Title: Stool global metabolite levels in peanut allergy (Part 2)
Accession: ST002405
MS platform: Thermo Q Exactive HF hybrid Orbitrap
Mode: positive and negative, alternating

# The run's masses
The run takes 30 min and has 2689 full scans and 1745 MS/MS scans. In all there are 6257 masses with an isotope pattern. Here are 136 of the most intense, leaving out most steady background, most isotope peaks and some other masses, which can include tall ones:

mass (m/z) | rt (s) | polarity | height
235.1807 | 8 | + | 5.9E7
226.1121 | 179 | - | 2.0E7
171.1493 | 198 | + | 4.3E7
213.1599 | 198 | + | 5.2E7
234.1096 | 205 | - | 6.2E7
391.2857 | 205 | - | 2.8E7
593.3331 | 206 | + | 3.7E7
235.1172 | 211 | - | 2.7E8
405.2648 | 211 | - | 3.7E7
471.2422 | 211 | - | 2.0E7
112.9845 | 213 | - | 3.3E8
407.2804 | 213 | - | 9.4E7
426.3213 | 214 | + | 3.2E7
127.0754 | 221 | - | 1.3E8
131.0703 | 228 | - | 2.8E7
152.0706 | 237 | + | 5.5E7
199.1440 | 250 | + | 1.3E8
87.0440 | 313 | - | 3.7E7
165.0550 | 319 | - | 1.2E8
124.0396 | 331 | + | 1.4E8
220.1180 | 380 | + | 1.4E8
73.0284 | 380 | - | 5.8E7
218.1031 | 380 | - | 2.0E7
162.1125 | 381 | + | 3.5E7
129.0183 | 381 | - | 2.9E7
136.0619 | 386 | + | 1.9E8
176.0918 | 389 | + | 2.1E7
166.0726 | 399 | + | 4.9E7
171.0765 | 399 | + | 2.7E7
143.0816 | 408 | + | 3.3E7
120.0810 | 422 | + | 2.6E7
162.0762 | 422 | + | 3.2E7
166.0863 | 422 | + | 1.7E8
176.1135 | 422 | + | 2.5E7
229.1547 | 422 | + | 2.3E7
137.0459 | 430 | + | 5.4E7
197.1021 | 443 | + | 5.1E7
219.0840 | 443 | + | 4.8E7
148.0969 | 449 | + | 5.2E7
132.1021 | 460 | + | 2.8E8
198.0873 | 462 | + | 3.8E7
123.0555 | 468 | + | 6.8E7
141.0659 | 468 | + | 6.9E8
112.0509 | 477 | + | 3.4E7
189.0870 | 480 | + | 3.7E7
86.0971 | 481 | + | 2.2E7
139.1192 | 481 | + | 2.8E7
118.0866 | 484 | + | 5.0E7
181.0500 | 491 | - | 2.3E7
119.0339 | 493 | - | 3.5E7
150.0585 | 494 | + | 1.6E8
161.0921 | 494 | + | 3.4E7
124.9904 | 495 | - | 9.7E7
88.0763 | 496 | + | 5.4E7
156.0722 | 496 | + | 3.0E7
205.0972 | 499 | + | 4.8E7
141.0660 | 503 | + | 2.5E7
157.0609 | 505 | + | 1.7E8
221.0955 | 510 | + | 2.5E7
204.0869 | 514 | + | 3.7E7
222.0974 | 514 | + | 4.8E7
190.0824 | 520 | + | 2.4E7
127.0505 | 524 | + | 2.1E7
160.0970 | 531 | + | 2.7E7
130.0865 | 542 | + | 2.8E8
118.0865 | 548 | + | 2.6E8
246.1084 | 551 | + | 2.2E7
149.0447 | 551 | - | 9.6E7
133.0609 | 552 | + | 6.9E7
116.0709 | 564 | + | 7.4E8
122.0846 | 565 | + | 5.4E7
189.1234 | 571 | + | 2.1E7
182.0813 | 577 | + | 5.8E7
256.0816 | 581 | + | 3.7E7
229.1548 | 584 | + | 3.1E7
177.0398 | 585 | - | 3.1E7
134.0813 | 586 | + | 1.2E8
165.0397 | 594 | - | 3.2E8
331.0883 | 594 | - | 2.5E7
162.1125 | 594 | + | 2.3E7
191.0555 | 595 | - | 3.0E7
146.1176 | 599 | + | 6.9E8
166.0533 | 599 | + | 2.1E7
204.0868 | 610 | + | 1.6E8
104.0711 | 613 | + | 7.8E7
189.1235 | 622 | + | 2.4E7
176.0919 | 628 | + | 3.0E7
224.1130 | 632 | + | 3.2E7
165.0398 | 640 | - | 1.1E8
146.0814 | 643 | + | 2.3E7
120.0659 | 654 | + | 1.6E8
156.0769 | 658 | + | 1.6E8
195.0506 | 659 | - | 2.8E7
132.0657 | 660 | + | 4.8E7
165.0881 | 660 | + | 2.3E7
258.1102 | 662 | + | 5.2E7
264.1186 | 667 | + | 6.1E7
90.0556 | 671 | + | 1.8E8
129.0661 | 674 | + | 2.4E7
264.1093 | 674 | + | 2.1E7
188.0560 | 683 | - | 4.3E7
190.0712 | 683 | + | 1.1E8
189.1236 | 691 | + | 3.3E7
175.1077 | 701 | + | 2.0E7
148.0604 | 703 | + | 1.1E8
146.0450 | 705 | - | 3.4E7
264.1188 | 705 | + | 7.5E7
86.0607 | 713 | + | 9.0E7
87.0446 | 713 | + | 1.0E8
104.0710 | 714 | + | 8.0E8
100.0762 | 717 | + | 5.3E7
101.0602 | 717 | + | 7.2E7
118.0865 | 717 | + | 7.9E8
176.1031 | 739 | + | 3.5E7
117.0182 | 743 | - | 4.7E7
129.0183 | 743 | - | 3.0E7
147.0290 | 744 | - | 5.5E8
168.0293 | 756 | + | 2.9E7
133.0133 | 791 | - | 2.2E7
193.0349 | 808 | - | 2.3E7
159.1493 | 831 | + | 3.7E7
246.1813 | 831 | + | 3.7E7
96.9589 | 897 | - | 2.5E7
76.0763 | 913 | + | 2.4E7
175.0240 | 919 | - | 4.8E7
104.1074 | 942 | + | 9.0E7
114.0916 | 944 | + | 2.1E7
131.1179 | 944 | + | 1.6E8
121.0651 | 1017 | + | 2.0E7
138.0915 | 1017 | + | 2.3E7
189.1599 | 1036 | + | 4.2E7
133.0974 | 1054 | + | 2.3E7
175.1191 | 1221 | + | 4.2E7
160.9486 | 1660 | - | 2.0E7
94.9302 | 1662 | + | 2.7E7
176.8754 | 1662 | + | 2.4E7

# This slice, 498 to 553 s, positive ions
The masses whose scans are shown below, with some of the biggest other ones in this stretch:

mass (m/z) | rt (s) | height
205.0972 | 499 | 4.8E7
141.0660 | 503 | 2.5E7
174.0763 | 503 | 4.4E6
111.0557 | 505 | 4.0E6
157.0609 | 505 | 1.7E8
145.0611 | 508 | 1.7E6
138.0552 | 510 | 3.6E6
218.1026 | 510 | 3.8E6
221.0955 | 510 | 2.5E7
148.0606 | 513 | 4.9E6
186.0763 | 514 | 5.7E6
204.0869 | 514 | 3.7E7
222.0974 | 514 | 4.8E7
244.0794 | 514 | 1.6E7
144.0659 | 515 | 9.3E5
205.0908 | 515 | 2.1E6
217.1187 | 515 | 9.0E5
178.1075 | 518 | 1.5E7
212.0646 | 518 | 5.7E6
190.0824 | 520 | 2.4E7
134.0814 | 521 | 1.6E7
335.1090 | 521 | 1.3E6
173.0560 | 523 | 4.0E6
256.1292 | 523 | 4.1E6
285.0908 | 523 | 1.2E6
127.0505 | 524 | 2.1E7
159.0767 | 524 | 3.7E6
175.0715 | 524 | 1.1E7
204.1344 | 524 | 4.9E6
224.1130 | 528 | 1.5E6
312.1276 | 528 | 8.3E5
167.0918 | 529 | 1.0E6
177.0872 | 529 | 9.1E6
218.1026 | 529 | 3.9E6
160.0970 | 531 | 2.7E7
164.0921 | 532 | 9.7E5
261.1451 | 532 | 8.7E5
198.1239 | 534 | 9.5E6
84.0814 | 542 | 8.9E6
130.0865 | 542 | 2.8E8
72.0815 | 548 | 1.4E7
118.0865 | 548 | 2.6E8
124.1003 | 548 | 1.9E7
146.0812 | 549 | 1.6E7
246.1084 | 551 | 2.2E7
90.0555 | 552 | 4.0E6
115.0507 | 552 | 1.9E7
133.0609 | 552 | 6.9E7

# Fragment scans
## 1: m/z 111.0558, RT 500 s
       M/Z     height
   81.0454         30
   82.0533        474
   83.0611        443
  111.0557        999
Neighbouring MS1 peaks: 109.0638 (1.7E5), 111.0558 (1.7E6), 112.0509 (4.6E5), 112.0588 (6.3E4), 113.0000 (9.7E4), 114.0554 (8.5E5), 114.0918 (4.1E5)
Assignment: The ion is C5H7N2O+. Estimated probability 1.00. Class: Azoles. Possibly formed in the source.
Annotated peaks: 81.0454: C4H5N2+ loss of CH2O; 83.0611: C4H7N2+ loss of CO; 111.0557: C5H7N2O+ (precursor)

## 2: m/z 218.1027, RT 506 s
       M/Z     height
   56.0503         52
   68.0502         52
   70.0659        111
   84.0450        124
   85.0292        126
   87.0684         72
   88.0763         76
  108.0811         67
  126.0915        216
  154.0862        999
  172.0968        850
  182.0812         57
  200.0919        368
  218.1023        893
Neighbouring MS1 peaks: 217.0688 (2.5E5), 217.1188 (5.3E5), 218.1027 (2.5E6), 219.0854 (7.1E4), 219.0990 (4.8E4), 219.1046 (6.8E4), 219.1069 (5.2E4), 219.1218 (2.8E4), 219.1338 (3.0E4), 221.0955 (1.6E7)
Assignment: C9H16NO5+; most likely C9H15NO5 as [M+H]+. No structure assigned. Estimated probability 0.95. Class: Carboxylic acids and derivatives.
Possible structures for C9H15NO5 [M+H]+ (probability): 0.18 CC(=O)C(C)NC(CCC(=O)O)C(=O)O (in silico); 0.82 other
Annotated peaks: 56.0503: C3H6N+; 68.0502: C4H6N+; 70.0659: C4H8N+; 84.0450: C4H6NO+; 85.0292: C4H5O2+; 88.0763: C4H10NO+; 108.0811: C7H10N+; 126.0915: C7H12NO+ loss of C2H4O4; 154.0862: C8H12NO2+ loss of CH2O2 + H2O; 172.0968: C8H14NO3+ loss of CH2O2; 182.0812: C9H12NO3+ loss of 2 H2O; 200.0919: C9H14NO4+ loss of H2O; 218.1023: C9H16NO5+ (precursor)

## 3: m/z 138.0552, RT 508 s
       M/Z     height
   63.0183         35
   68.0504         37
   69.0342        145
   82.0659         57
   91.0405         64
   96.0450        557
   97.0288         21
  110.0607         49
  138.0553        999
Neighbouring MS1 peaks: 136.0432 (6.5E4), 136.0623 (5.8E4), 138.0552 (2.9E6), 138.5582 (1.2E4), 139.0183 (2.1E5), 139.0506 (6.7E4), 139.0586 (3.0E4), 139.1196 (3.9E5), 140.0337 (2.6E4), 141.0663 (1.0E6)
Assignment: The ion is C7H8NO2+. Estimated probability 1.00.
Annotated peaks: 68.0504: C4H6N+ loss of C3H2O2; 69.0342: C4H5O+ loss of C3H3NO; 82.0659: C5H8N+ loss of C2O2; 96.0450: C5H6NO+ loss of C2H2O; 110.0607: C6H8NO+ loss of CO; 138.0553: C7H8NO2+ (precursor)

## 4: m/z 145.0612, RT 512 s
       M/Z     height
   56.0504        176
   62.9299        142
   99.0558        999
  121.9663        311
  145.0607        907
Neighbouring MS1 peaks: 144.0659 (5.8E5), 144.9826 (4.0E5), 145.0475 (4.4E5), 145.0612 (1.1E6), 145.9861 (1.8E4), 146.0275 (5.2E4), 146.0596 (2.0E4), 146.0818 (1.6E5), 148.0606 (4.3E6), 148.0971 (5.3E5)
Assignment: The ion is C5H9N2O3+. Estimated probability 0.99. Class: Carboxylic acids and derivatives.
Possible structures for C5H8N2O3 [M+H]+ (probability): 0.15 2-oxo-1,3-diazinane-4-carboxylic acid, O=C1NCCC(C(=O)O)N1; 0.07 5-methyl-2-oxoimidazolidine-4-carboxylic acid, CC1NC(=O)NC1C(=O)O; 0.04 NC1=NC(C(=O)O)CCO1 (in silico); 0.03 CC1OC(N)=NC1C(=O)O (in silico); 0.71 other
Annotated peaks: 56.0504: C3H6N+ loss of C2H3NO3; 99.0558: C4H7N2O+ loss of CH2O2; 145.0607: C5H9N2O3+ (precursor)

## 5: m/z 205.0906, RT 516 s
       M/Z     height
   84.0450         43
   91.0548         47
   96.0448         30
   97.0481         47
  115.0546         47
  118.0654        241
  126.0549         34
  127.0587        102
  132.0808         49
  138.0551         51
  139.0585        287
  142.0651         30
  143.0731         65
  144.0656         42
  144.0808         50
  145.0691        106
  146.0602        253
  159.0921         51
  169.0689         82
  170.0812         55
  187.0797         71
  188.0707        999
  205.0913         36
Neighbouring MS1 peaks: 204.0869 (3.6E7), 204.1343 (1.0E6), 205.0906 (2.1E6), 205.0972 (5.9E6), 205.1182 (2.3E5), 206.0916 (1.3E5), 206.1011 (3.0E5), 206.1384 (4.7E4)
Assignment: The ion is C8H14NO5+. What was isolated is the M+1 isotope of that ion. The spectrum may be mixed.

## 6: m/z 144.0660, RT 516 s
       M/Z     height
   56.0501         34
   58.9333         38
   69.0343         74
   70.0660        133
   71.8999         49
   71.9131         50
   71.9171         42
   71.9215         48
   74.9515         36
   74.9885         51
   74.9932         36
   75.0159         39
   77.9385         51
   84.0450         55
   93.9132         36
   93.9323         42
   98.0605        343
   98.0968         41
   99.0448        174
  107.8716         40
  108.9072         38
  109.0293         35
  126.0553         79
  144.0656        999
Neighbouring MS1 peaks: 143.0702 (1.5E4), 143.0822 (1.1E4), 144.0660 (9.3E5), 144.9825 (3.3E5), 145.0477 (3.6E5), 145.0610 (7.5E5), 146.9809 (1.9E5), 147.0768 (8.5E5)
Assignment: The ion is C6H10NO3+. Estimated probability 0.98.
Annotated peaks: 56.0501: C3H6N+ loss of C3H4O3; 69.0343: C4H5O+ loss of C2H5NO2; 70.0660: C4H8N+ loss of C2H2O3; 84.0450: C4H6NO+ loss of C2H4O2; 98.0605: C5H8NO+ loss of CH2O2; 99.0448: C5H7O2+ loss of CH3NO; 109.0293: C6H5O2+ loss of H2O + NH3; 126.0553: C6H8NO2+ loss of H2O; 144.0656: C6H10NO3+ (precursor)

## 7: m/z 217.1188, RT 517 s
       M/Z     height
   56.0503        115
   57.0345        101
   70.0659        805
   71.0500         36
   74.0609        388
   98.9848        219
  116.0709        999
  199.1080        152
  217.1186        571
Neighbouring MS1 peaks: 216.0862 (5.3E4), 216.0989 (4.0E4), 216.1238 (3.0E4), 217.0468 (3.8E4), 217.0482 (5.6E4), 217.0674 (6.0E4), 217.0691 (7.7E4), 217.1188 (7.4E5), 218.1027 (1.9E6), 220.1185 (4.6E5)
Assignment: C9H16N2O4, [M+H]+: H-thr-pro-oh or an isomer (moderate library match). C(=O)(C(N)C(C)O)N1CCCC1C(=O)O. Class: Organic acids and derivatives > Carboxylic acids and derivatives.
Annotated peaks: 56.0503: C3H6N+; 70.0659: C4H8N+; 74.0609: C3H8NO+; 116.0709: C5H10NO2+; 199.1080: C9H15N2O3+ loss of H2O; 217.1186: C9H17N2O4+ (precursor)

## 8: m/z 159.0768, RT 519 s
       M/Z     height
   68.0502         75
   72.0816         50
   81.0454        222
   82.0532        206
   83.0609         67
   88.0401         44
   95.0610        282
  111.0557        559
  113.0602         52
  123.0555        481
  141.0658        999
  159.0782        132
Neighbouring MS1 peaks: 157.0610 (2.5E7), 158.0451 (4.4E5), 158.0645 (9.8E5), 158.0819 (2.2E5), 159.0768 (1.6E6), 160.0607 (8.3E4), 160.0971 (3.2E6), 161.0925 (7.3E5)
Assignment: [M+H]+ of C6H10N2O3, probably 1-(1H-imidazol-4-yl)propane-1,2,3-triol, OCC(O)C(O)c1c[nH]cn1. Estimated probability 0.73. Class: Azoles.
Possible structures for C6H10N2O3 [M+H]+ (probability): 0.73 1-(1H-imidazol-4-yl)propane-1,2,3-triol, OCC(O)C(O)c1c[nH]cn1; 0.27 other
Annotated peaks: 68.0502: C4H6N+ loss of C2H5NO3; 72.0816: C4H10N+ loss of C2HNO3; 81.0454: C4H5N2+ loss of C2H6O3; 83.0609: C4H7N2+ loss of C2H4O3; 88.0401: C3H6NO2+ loss of C3H5NO; 95.0610: C5H7N2+ loss of CH2O2 + H2O; 111.0557: C5H7N2O+ loss of CH4O2; 123.0555: C6H7N2O+ loss of 2 H2O; 141.0658: C6H9N2O2+ loss of H2O; 159.0782: C6H11N2O3+ (precursor)

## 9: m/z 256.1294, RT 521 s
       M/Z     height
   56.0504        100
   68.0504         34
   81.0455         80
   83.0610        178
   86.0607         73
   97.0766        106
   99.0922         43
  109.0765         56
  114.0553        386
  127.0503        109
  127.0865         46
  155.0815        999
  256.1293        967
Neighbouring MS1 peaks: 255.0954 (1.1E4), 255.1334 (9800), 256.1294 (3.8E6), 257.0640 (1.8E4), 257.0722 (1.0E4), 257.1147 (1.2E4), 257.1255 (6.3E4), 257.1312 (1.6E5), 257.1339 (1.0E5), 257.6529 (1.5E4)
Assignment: C11H18N3O4+; most likely C11H17N3O4 as [M+H]+. No structure assigned. Estimated probability 0.82. Class: Carboxylic acids and derivatives.
Annotated peaks: 56.0504: C3H6N+; 81.0455: C4H5N2+; 83.0610: C4H7N2+; 86.0607: C4H8NO+; 97.0766: C5H9N2+; 99.0922: C5H11N2+; 109.0765: C6H9N2+; 114.0553: C5H8NO2+; 127.0503: C5H7N2O2+; 127.0865: C6H11N2O+; 155.0815: C7H11N2O2+; 256.1293: C11H18N3O4+ (precursor)

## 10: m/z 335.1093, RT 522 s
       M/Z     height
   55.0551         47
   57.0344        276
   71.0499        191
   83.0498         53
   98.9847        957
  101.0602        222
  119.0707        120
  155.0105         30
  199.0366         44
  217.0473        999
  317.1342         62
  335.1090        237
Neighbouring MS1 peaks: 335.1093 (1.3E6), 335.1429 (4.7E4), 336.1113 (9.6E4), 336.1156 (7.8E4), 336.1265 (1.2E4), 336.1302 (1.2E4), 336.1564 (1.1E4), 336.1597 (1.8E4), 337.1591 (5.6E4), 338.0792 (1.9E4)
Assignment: Tentatively O=P(O)(OCC(CO)(CO)CO)OCC(CO)(CO)CO (C10H23O10P, [M+H]+). Estimated probability 0.61.
Possible structures for C10H23O10P [M+H]+ (probability): 0.61 O=P(O)(OCC(CO)(CO)CO)OCC(CO)(CO)CO; 0.39 other
Annotated peaks: 55.0551: C4H7+; 57.0344: C3H5O+; 71.0499: C4H7O+; 83.0498: C5H7O+; 98.9847: H4O4P+; 101.0602: C5H9O2+; 119.0707: C5H11O3+; 199.0366: C5H12O6P+; 217.0473: C5H14O7P+; 335.1090: C10H24O10P+ (precursor)

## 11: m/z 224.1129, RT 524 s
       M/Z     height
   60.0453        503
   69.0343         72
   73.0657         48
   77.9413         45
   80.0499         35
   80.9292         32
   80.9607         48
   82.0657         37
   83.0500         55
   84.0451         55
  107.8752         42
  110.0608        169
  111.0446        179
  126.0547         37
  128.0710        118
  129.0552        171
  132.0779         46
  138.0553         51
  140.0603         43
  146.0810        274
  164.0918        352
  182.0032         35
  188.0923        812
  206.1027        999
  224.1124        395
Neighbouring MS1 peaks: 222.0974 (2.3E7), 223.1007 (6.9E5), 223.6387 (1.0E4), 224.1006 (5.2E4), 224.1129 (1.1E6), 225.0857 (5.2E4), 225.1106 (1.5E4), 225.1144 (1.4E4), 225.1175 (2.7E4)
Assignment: C8H18NO6+; most likely C8H17NO6 as [M+H]+. No structure assigned. Estimated probability 0.96. Class: Organooxygen compounds.
Possible structures for C8H17NO6 [M+H]+ (probability): 0.45 N-(1,3,4,5,6-pentahydroxyhexan-2-yl)acetamide, CC(=O)NC(CO)C(O)C(O)C(O)CO; 0.10 N-[(2S,3R,4R,5R)-2,3,4,5,6-pentahydroxyhexyl]acetamide, CC(=O)NCC(O)C(O)C(O)C(O)CO; 0.04 CC(=O)NC(CO)C(O)C(CO)OCO; 0.41 other
Annotated peaks: 60.0453: C2H6NO+; 69.0343: C4H5O+; 73.0657: C4H9O+; 83.0500: C5H7O+; 84.0451: C4H6NO+; 110.0608: C6H8NO+; 111.0446: C6H7O2+; 128.0710: C6H10NO2+; 129.0552: C6H9O3+; 138.0553: C7H8NO2+; 146.0810: C6H12NO3+ loss of C2H6O3; 164.0918: C6H14NO4+ loss of C2H4O2; 188.0923: C8H14NO4+ loss of 2 H2O; 206.1027: C8H16NO5+ loss of H2O; 224.1124: C8H18NO6+ (precursor)

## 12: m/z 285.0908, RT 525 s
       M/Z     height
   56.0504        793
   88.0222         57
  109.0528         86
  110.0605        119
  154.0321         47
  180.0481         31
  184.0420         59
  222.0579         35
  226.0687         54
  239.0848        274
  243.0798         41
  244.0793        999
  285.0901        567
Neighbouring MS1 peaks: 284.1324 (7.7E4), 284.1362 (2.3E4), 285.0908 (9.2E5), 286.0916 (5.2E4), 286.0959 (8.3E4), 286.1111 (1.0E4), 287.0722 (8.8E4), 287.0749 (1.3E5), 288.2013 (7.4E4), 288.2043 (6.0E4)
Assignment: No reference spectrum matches. No formula scored well. Precursor loses CH2O2 to 239.0848. Small ions: 110.0605 C6H8NO+, 56.0504 C3H6N+.

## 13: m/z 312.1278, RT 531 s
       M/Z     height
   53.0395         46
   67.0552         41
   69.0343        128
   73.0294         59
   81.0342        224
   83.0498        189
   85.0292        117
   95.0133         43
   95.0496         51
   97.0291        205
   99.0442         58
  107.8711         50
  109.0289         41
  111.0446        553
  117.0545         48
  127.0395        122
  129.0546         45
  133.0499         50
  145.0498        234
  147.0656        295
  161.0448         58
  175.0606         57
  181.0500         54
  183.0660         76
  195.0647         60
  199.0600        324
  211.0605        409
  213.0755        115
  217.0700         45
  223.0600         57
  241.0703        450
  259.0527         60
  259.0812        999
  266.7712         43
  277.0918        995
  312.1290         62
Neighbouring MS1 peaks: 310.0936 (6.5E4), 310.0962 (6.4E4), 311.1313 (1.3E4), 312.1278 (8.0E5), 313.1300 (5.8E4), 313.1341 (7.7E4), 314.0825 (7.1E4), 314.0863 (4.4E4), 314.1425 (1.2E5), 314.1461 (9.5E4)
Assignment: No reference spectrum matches. No formula scored well. Precursor loses H2O + NH3 to 277.0918. Small ions: 127.0395 C6H7O3+, 111.0446 C6H7O2+, 99.0442 C5H7O2+, 97.0291 C5H5O2+, 95.0496 C6H7O+, 85.0292 C4H5O2+, 83.0498 C5H7O+, 81.0342 C5H5O+, 69.0343 C4H5O+.

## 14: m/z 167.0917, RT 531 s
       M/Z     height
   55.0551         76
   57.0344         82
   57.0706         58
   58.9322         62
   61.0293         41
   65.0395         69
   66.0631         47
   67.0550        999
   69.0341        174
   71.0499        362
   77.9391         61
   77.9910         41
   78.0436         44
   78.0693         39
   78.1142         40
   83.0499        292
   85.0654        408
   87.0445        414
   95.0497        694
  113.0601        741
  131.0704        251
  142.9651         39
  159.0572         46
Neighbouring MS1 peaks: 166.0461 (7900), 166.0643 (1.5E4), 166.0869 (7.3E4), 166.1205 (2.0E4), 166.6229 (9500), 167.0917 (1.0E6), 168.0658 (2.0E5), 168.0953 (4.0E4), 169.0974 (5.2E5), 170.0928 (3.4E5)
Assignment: Level 3: related to the [M+H]+ ion of myo-Inositol, OC1C(O)C(O)C(O)C(O)C1O, with +H2 -O (-13.9793 Da). That gives C6H14O5 ([M+H]+). Treat the relationship as a lead only.
Annotated peaks: 55.0551: C4H7+; 57.0344: C3H5O+; 57.0706: C4H9+; 61.0293: C2H5O2+; 67.0550: C5H7+; 69.0341: C4H5O+; 71.0499: C4H7O+; 85.0654: C5H9O+; 87.0445: C4H7O2+; 95.0497: C6H7O+; 113.0601: C6H9O2+ loss of 3 H2O; 131.0704: C6H11O3+ loss of 2 H2O

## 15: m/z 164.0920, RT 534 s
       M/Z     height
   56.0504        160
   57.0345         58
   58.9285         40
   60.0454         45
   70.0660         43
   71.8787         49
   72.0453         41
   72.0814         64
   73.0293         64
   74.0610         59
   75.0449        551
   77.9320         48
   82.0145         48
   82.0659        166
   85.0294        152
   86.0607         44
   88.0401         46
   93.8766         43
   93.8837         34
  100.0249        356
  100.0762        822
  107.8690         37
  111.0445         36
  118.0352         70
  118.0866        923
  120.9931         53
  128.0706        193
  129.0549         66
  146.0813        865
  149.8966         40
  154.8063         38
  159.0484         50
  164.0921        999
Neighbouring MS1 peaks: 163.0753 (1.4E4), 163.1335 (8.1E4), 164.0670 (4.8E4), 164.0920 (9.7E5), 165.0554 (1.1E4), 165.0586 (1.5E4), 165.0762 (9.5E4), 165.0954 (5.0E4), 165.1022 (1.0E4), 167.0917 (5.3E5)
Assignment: C6H14NO4+; most likely C6H13NO4 as [M+H]+. No structure assigned. Estimated probability 0.96. Class: Carboxylic acids and derivatives.
Possible structures for C6H13NO4 [M+H]+ (probability): 0.29 4-hydroxy-2-(2-hydroxyethylamino)butanoic acid, O=C(O)C(CCO)NCCO; 0.22 3-hydroxy-2-[[(2R)-2-hydroxypropyl]amino]propanoic acid, CC(O)CNC(CO)C(=O)O; 0.16 3-hydroxy-2-(2-hydroxyethylamino)butanoic acid, CC(O)C(NCCO)C(=O)O; 0.11 2-[[(2S)-1,1-dihydroxypropan-2-yl]amino]propanoic acid, CC(NC(C)C(O)O)C(=O)O; 0.22 other
Annotated peaks: 56.0504: C3H6N+; 57.0345: C3H5O+; 60.0454: C2H6NO+; 70.0660: C4H8N+ loss of C2H6O4; 72.0453: C3H6NO+ loss of C3H8O3; 72.0814: C4H10N+ loss of C2H4O4; 73.0293: C3H5O2+ loss of C3H9NO2; 74.0610: C3H8NO+ loss of C3H6O3; 75.0449: C3H7O2+ loss of C3H7NO2; 82.0659: C5H8N+; 85.0294: C4H5O2+; 86.0607: C4H8NO+ loss of C2H6O3; 88.0401: C3H6NO2+ loss of C3H8O2; 100.0762: C5H10NO+ loss of CH2O2 + H2O; 118.0866: C5H12NO2+ loss of CH2O2; 128.0706: C6H10NO2+ loss of 2 H2O; 129.0549: C6H9O3+ loss of H2O + NH3; 146.0813: C6H12NO3+ loss of H2O; 164.0921: C6H14NO4+ (precursor)

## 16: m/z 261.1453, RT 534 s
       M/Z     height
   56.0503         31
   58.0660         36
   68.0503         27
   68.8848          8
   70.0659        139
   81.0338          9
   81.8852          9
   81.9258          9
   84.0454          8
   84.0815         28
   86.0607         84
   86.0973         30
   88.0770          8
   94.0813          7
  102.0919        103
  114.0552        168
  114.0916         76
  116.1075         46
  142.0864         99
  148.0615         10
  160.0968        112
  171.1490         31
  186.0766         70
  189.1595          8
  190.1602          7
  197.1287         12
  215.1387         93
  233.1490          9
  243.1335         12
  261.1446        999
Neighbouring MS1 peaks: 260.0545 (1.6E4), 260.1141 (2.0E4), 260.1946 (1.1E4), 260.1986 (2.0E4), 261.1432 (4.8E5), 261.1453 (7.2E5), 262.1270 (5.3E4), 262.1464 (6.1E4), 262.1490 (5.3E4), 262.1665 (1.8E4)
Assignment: C11H21N2O5+; most likely C11H20N2O5 as [M+H]+. No structure assigned. Estimated probability 0.95. Class: Carboxylic acids and derivatives.
Possible structures for C11H20N2O5 [M+H]+ (probability): 0.16 O=C(O)C(CCN1CCC1C(=O)O)NCCCO (in silico); 0.84 other
Annotated peaks: 56.0503: C3H6N+; 58.0660: C3H8N+; 68.0503: C4H6N+; 70.0659: C4H8N+; 81.0338: C5H5O+; 84.0454: C4H6NO+; 84.0815: C5H10N+; 86.0607: C4H8NO+; 86.0973: C5H12N+; 102.0919: C5H12NO+; 114.0552: C5H8NO2+; 114.0916: C6H12NO+; 116.1075: C6H14NO+; 142.0864: C7H12NO2+; 148.0615: C5H10NO4+; 160.0968: C7H14NO3+; 171.1490: C9H19N2O+ loss of C2H2O4; 186.0766: C8H12NO4+ loss of C3H9NO; 189.1595: C9H21N2O2+ loss of C2O3; 197.1287: C10H17N2O2+ loss of CH2O2 + H2O; 215.1387: C10H19N2O3+ loss of CH2O2; 233.1490: C10H21N2O4+ loss of CO; 243.1335: C11H19N2O4+ loss of H2O; 261.1446: C11H21N2O5+ (precursor)

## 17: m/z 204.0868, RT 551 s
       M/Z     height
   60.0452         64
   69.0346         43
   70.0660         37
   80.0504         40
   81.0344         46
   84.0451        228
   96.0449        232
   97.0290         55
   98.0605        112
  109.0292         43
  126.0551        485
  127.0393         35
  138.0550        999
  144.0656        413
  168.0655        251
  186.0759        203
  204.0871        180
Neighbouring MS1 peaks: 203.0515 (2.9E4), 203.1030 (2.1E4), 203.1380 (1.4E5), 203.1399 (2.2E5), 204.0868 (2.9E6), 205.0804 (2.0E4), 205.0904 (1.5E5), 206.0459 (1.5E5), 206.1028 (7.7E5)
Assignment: Neutral formula C8H15NO6 ([M+H-H2O]+); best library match N-acetylglucosamine, SMILES CC(=O)NC1C(O)OC(CO)C(O)C1O. Ambiguous: N-Acetyl-D-Mannosamine (CC(=O)NC(C=O)C(O)C(O)C(O)CO) fits too. Belongs to Organic oxygen compounds / Organooxygen compounds.
Annotated peaks: 60.0452: C2H6NO+; 69.0346: C4H5O+; 70.0660: C4H8N+; 80.0504: C5H6N+; 81.0344: C5H5O+; 84.0451: C4H6NO+; 96.0449: C5H6NO+; 97.0290: C5H5O2+; 98.0605: C5H8NO+; 109.0292: C6H5O2+; 126.0551: C6H8NO2+ loss of C2H6O3; 127.0393: C6H7O3+ loss of C2H7NO2; 138.0550: C7H8NO2+; 144.0656: C6H10NO3+ loss of C2H4O2; 168.0655: C8H10NO3+ loss of 2 H2O; 186.0759: C8H12NO4+ loss of H2O; 204.0871: C8H14NO5+ (precursor)

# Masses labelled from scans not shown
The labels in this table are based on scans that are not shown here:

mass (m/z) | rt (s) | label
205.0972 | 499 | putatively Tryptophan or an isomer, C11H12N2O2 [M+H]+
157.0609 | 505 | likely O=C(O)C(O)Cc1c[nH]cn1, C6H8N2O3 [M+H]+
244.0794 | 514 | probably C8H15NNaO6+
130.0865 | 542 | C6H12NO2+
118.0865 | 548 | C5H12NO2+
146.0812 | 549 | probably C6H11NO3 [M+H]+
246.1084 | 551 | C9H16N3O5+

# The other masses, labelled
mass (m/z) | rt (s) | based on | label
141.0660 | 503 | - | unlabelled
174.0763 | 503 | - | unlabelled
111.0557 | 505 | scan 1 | C5H7N2O+
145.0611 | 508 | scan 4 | C5H9N2O3+
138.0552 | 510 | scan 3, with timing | C7H8NO2+, probably an in-source fragment of the molecule that gives 204.0869 (putatively N-acetylglucosamine or an isomer)
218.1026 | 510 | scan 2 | probably C9H15NO5 [M+H]+
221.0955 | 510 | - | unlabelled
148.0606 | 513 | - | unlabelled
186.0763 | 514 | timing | probably [M+H-2H2O]+ of the molecule that gives 204.0869 (putatively N-acetylglucosamine or an isomer)
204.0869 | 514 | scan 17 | putatively N-acetylglucosamine or an isomer, C8H15NO6 [M+H-H2O]+
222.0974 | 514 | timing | probably [M+H]+ of the molecule that gives 204.0869 (putatively N-acetylglucosamine or an isomer)
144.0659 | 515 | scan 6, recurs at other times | C6H10NO3+ (perhaps background, or a peak's tail)
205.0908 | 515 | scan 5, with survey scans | probably an isotope peak of 204.0869
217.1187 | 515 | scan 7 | tentatively H-thr-pro-oh or an isomer, C9H16N2O4 [M+H]+
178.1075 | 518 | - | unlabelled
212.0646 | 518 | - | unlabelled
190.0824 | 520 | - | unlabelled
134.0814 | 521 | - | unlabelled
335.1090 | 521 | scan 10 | tentatively O=P(O)(OCC(CO)(CO)CO)OCC(CO)(CO)CO, C10H23O10P [M+H]+, usually a lab contaminant
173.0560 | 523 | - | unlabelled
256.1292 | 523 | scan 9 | probably C11H17N3O4 [M+H]+
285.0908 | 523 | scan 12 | unlabelled
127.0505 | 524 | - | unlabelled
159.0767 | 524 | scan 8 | likely 1-(1H-imidazol-4-yl)propane-1,2,3-triol, C6H10N2O3 [M+H]+
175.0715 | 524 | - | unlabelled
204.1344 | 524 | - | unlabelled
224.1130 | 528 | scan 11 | probably C8H17NO6 [M+H]+
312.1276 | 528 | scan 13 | unlabelled
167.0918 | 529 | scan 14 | probably C6H14O5 [M+H]+
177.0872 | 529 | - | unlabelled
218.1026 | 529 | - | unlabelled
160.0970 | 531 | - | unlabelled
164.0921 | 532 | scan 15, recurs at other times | probably C6H13NO4 [M+H]+ (perhaps background, or a peak's tail)
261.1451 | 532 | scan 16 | probably C11H20N2O5 [M+H]+
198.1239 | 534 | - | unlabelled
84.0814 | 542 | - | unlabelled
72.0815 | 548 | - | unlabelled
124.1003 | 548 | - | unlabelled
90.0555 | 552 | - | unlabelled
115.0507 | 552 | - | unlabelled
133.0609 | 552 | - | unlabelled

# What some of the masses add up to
- At 514 s, 4 masses probably come from one molecule, putatively N-acetylglucosamine or an isomer (C8H15NO6): 204.0869 [M+H-H2O]+, 222.0974 [M+H]+, 186.0763 [M+H-2H2O]+ and 138.0552 fragment.